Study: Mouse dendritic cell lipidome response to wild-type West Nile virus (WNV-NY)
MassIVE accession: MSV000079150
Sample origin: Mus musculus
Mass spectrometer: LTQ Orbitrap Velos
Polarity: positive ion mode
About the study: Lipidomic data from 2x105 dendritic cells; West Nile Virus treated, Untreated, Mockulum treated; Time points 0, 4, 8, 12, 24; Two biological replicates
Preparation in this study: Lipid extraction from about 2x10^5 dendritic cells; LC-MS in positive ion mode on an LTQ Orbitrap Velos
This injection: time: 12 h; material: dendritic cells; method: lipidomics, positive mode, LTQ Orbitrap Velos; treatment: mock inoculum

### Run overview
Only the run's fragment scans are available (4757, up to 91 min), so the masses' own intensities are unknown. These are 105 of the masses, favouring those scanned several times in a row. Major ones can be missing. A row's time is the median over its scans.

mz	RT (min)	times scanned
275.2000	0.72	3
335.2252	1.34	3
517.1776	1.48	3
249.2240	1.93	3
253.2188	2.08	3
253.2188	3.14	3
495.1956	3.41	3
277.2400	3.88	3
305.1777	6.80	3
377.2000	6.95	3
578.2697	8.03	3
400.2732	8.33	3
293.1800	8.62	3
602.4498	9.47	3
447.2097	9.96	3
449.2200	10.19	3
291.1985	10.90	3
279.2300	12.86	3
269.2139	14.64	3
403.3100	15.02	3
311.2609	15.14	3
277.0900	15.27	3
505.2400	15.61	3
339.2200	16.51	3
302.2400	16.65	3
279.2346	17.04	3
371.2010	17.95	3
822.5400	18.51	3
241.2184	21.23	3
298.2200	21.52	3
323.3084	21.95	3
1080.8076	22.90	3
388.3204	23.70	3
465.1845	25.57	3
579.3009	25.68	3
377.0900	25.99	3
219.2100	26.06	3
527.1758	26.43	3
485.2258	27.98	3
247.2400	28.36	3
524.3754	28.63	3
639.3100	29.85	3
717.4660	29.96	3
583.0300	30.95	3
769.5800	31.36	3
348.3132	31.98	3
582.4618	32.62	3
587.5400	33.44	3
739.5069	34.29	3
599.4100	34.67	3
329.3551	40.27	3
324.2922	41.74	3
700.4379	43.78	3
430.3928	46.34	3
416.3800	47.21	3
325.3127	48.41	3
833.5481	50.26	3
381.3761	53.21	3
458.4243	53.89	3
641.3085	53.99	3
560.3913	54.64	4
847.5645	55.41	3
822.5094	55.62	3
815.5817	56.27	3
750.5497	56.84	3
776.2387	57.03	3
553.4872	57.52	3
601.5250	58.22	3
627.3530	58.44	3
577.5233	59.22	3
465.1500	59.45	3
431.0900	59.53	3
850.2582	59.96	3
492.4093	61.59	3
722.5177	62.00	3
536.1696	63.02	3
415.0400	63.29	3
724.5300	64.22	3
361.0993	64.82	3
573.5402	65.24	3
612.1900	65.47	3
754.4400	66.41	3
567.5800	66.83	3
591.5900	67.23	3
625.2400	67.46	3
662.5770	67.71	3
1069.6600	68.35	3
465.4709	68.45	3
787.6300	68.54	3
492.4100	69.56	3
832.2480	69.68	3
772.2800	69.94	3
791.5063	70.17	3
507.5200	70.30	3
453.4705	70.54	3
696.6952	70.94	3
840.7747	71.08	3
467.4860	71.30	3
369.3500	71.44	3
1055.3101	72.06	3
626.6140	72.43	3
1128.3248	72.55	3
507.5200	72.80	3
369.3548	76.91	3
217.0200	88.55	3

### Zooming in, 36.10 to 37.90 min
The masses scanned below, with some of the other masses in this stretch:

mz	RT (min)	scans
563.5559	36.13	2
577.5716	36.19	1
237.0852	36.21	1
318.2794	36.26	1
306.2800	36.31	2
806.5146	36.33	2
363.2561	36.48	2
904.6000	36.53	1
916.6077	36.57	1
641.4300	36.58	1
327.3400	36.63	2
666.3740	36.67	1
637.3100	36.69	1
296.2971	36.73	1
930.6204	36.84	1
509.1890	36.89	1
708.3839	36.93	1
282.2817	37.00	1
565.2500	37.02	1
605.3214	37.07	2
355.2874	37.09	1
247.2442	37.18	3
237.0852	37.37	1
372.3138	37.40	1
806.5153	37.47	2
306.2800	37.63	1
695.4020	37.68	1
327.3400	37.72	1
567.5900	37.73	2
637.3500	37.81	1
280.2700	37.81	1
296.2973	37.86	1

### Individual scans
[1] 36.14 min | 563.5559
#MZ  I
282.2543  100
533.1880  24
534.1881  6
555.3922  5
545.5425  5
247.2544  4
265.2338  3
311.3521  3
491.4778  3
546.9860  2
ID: Best ion formula, uncertain: C36H71N2O2+. Another ion of the same compound would help confirm this.

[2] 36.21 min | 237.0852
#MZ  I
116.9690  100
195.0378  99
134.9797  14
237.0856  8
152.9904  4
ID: Likely calcium adduct ion: CaC8H21O3S+.

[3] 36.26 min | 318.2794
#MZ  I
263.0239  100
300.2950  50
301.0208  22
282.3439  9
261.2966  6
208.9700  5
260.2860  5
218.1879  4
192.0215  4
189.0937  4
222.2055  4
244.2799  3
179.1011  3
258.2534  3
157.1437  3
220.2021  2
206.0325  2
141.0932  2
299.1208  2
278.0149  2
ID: Best ion formula, uncertain: C19H37NNaO+. Another ion of the same compound would help confirm this. Some main peaks are unassigned, so the spectrum may be mixed.

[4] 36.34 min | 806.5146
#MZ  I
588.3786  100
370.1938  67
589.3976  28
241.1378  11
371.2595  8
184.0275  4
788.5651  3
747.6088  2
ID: Best ion formula, uncertain: C48H69N3NaO6+. This scan alone may not settle the call.

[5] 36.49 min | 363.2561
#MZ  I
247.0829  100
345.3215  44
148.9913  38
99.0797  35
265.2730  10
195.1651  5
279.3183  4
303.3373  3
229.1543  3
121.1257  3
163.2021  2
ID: The ion is C22H35O4+. This scan alone may not settle the call. Some main peaks are unassigned, so the spectrum may be mixed.

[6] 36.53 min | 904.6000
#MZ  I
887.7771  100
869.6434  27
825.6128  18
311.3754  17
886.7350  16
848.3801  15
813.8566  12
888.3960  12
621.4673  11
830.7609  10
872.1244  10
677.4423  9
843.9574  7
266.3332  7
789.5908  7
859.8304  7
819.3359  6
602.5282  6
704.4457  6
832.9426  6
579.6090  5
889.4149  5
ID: Best ion formula, uncertain: C47H87NO13P+. Some main peaks are unassigned, so the spectrum may be mixed.

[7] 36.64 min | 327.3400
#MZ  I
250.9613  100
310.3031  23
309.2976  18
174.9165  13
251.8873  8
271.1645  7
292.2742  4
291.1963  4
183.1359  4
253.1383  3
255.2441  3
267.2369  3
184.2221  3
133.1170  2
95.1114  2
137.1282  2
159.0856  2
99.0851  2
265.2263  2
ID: The ion is C20H43N2O+. This scan alone may not settle the call. Some main peaks are unassigned, so the spectrum may be mixed.

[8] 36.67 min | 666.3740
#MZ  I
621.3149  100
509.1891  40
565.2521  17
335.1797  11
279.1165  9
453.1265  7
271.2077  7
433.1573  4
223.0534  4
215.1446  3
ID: Precursor loses C2H7N to 621.3149. Tentative formulas, best first: C35H58NO7P2+, score 0.48.

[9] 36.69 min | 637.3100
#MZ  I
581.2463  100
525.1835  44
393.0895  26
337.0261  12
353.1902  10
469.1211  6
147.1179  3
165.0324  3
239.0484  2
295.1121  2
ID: Precursor loses C4H8 to 581.2463. Tentative formulas, best first: C33H51O8P2+, score 0.14.

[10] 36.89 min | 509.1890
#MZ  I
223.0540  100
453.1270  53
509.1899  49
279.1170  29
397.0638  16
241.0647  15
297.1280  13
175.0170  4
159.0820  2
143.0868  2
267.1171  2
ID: Reads as metal adduct ion.

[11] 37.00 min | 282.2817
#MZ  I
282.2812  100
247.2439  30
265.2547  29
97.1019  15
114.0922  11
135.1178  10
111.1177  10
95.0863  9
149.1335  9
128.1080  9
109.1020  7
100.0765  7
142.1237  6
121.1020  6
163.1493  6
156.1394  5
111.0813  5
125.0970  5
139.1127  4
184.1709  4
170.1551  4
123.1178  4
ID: A weak lead: FA 18:1 amide, C18H35NO, [M+H]+.
Peak formulas, by exact mass: 95.0863 = C7H11+ | 97.1019 = C7H13+ | 100.0765 = C5H10NO+ | 109.1020 = C8H13+ | 111.0813 = C7H11O+ | 111.1177 = C8H15+ | 114.0922 = C6H12NO+ | 121.1020 = C9H13+ | 123.1178 = C9H15+ | 125.0970 = C8H13O+ | 128.1080 = C7H14NO+ | 135.1178 = C10H15+ | 139.1127 = C9H15O+ | 142.1237 = C8H16NO+ | 149.1335 = C11H17+ | 156.1394 = C9H18NO+ | 170.1551 = C10H20NO+ | 184.1709 = C11H22NO+ (C7H14 lost) | 247.2439 = C18H31+ (H2O + NH3 lost) | 265.2547 = C18H33O+ (NH3 lost) | 282.2812 = precursor

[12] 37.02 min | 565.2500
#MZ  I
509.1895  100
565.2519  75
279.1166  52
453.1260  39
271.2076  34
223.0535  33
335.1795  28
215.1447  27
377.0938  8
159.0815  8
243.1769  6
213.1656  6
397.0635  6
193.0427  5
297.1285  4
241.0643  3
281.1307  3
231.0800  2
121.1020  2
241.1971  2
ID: Best ion formula, uncertain: C29H43O7P2+.
Peak formulas, by exact mass: 159.0815 = C11H11O+ | 213.1656 = C16H21+ | 215.1447 = C15H19O+ | 223.0535 = C11H12O3P+ | 243.1769 = C17H23O+ | 271.2076 = C19H27O+ | 279.1166 = C15H20O3P+ | 335.1795 = C19H28O3P+ | 377.0938 = C15H23O7P2+ | 397.0635 = C17H19O7P2+ | 453.1260 = C21H27O7P2+ | 509.1895 = C25H35O7P2+ (C4H8 lost) | 565.2519 = precursor

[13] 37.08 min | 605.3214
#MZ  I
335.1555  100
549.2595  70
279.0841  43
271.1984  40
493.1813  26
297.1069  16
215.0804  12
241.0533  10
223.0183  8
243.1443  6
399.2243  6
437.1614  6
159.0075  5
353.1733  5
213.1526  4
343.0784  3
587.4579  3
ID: The ion is C33H51O6P2+. This scan alone may not settle the call.

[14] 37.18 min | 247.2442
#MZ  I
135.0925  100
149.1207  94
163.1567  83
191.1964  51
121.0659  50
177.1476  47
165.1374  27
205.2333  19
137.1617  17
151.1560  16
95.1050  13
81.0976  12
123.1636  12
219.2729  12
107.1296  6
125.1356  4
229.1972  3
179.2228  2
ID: The ion is C18H31+. This scan alone may not settle the call. Some main peaks are unassigned, so the spectrum may be mixed.

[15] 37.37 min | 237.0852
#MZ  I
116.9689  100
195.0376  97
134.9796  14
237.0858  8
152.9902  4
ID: Likely calcium adduct ion: CaC8H21O3S+.

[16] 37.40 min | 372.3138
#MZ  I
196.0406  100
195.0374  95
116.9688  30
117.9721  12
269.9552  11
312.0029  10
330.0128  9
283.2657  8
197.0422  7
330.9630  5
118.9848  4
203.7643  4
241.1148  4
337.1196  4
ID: Best ion formula, uncertain: C21H42NO4+. This scan alone may not settle the call. Some main peaks are unassigned, so the spectrum may be mixed.

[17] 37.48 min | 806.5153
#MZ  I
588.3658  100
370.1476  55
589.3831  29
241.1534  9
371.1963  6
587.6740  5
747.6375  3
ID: Best ion formula, uncertain: C48H69N3NaO6+. This scan alone may not settle the call.

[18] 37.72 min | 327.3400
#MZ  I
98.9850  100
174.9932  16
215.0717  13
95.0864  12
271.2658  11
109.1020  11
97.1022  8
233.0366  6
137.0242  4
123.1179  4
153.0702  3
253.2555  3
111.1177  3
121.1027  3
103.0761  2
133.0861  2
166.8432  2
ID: The ion is C20H43N2O+. This scan alone may not settle the call.

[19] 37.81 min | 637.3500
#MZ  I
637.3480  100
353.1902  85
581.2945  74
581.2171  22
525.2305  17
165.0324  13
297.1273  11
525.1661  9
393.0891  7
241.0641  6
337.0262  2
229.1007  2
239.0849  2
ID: No annotation.

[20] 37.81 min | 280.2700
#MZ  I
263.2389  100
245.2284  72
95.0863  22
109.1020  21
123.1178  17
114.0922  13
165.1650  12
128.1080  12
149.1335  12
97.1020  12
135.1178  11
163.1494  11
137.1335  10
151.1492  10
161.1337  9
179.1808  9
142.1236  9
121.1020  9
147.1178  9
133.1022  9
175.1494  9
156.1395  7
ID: Unassigned.

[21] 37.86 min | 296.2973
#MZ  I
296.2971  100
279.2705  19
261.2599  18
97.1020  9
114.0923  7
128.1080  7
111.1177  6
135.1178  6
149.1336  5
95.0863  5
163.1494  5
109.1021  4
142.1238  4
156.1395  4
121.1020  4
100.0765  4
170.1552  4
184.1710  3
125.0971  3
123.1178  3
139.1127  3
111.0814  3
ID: A weak lead: FA 19:1 amide, C19H37NO, [M+H]+.
Peak formulas, by exact mass: 95.0863 = C7H11+ | 97.1020 = C7H13+ | 100.0765 = C5H10NO+ | 109.1021 = C8H13+ | 111.0814 = C7H11O+ | 111.1177 = C8H15+ | 114.0923 = C6H12NO+ | 121.1020 = C9H13+ | 123.1178 = C9H15+ | 125.0971 = C8H13O+ | 128.1080 = C7H14NO+ | 135.1178 = C10H15+ | 139.1127 = C9H15O+ | 142.1238 = C8H16NO+ | 149.1336 = C11H17+ | 156.1395 = C9H18NO+ | 170.1552 = C10H20NO+ | 184.1710 = C11H22NO+ | 261.2599 = C19H33+ (H2O + NH3 lost) | 279.2705 = C19H35O+ (NH3 lost) | 296.2971 = precursor

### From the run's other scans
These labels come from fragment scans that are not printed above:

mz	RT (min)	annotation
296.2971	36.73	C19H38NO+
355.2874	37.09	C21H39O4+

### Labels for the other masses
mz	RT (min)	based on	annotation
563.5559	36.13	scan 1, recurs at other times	tentatively C36H71N2O2+ (perhaps background, or a peak's tail)
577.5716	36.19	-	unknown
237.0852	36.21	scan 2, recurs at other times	probably a calcium adduct ion (perhaps background, or a peak's tail)
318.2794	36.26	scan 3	tentatively C19H37NNaO+ (the spectrum may be mixed)
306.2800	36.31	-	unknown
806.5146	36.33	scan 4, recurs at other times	tentatively C48H69N3NaO6+ (perhaps background, or a peak's tail)
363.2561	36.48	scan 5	probably C22H35O4+ (the spectrum may be mixed)
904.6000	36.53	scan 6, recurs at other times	tentatively C47H87NO13P+ (the spectrum may be mixed) (perhaps background, or a peak's tail)
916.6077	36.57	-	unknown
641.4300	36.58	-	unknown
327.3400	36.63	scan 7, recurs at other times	probably C20H43N2O+ (the spectrum may be mixed) (perhaps background, or a peak's tail)
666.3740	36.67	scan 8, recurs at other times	unknown (perhaps background, or a peak's tail)
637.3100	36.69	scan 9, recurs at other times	unknown (perhaps background, or a peak's tail)
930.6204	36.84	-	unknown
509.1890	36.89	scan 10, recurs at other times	probably a metal adduct ion (perhaps background, or a peak's tail)
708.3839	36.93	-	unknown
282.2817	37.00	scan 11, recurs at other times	tentatively FA 18:1 amide, C18H35NO [M+H]+, usually a lab contaminant (perhaps background, or a peak's tail)
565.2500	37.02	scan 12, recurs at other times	tentatively C29H43O7P2+ (perhaps background, or a peak's tail)
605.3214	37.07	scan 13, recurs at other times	probably C33H51O6P2+ (perhaps background, or a peak's tail)
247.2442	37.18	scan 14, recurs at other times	probably C18H31+ (the spectrum may be mixed) (perhaps background, or a peak's tail)
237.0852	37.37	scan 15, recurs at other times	probably a calcium adduct ion (perhaps background, or a peak's tail)
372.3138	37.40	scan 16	tentatively C21H42NO4+ (the spectrum may be mixed)
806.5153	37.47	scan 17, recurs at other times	tentatively C48H69N3NaO6+ (perhaps background, or a peak's tail)
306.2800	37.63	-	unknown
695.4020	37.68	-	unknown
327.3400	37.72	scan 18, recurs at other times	probably C20H43N2O+ (perhaps background, or a peak's tail)
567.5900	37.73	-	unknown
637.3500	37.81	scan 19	unknown
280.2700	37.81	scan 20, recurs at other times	unknown (perhaps background, or a peak's tail)
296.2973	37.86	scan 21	tentatively FA 19:1 amide, C19H37NO [M+H]+, usually a lab contaminant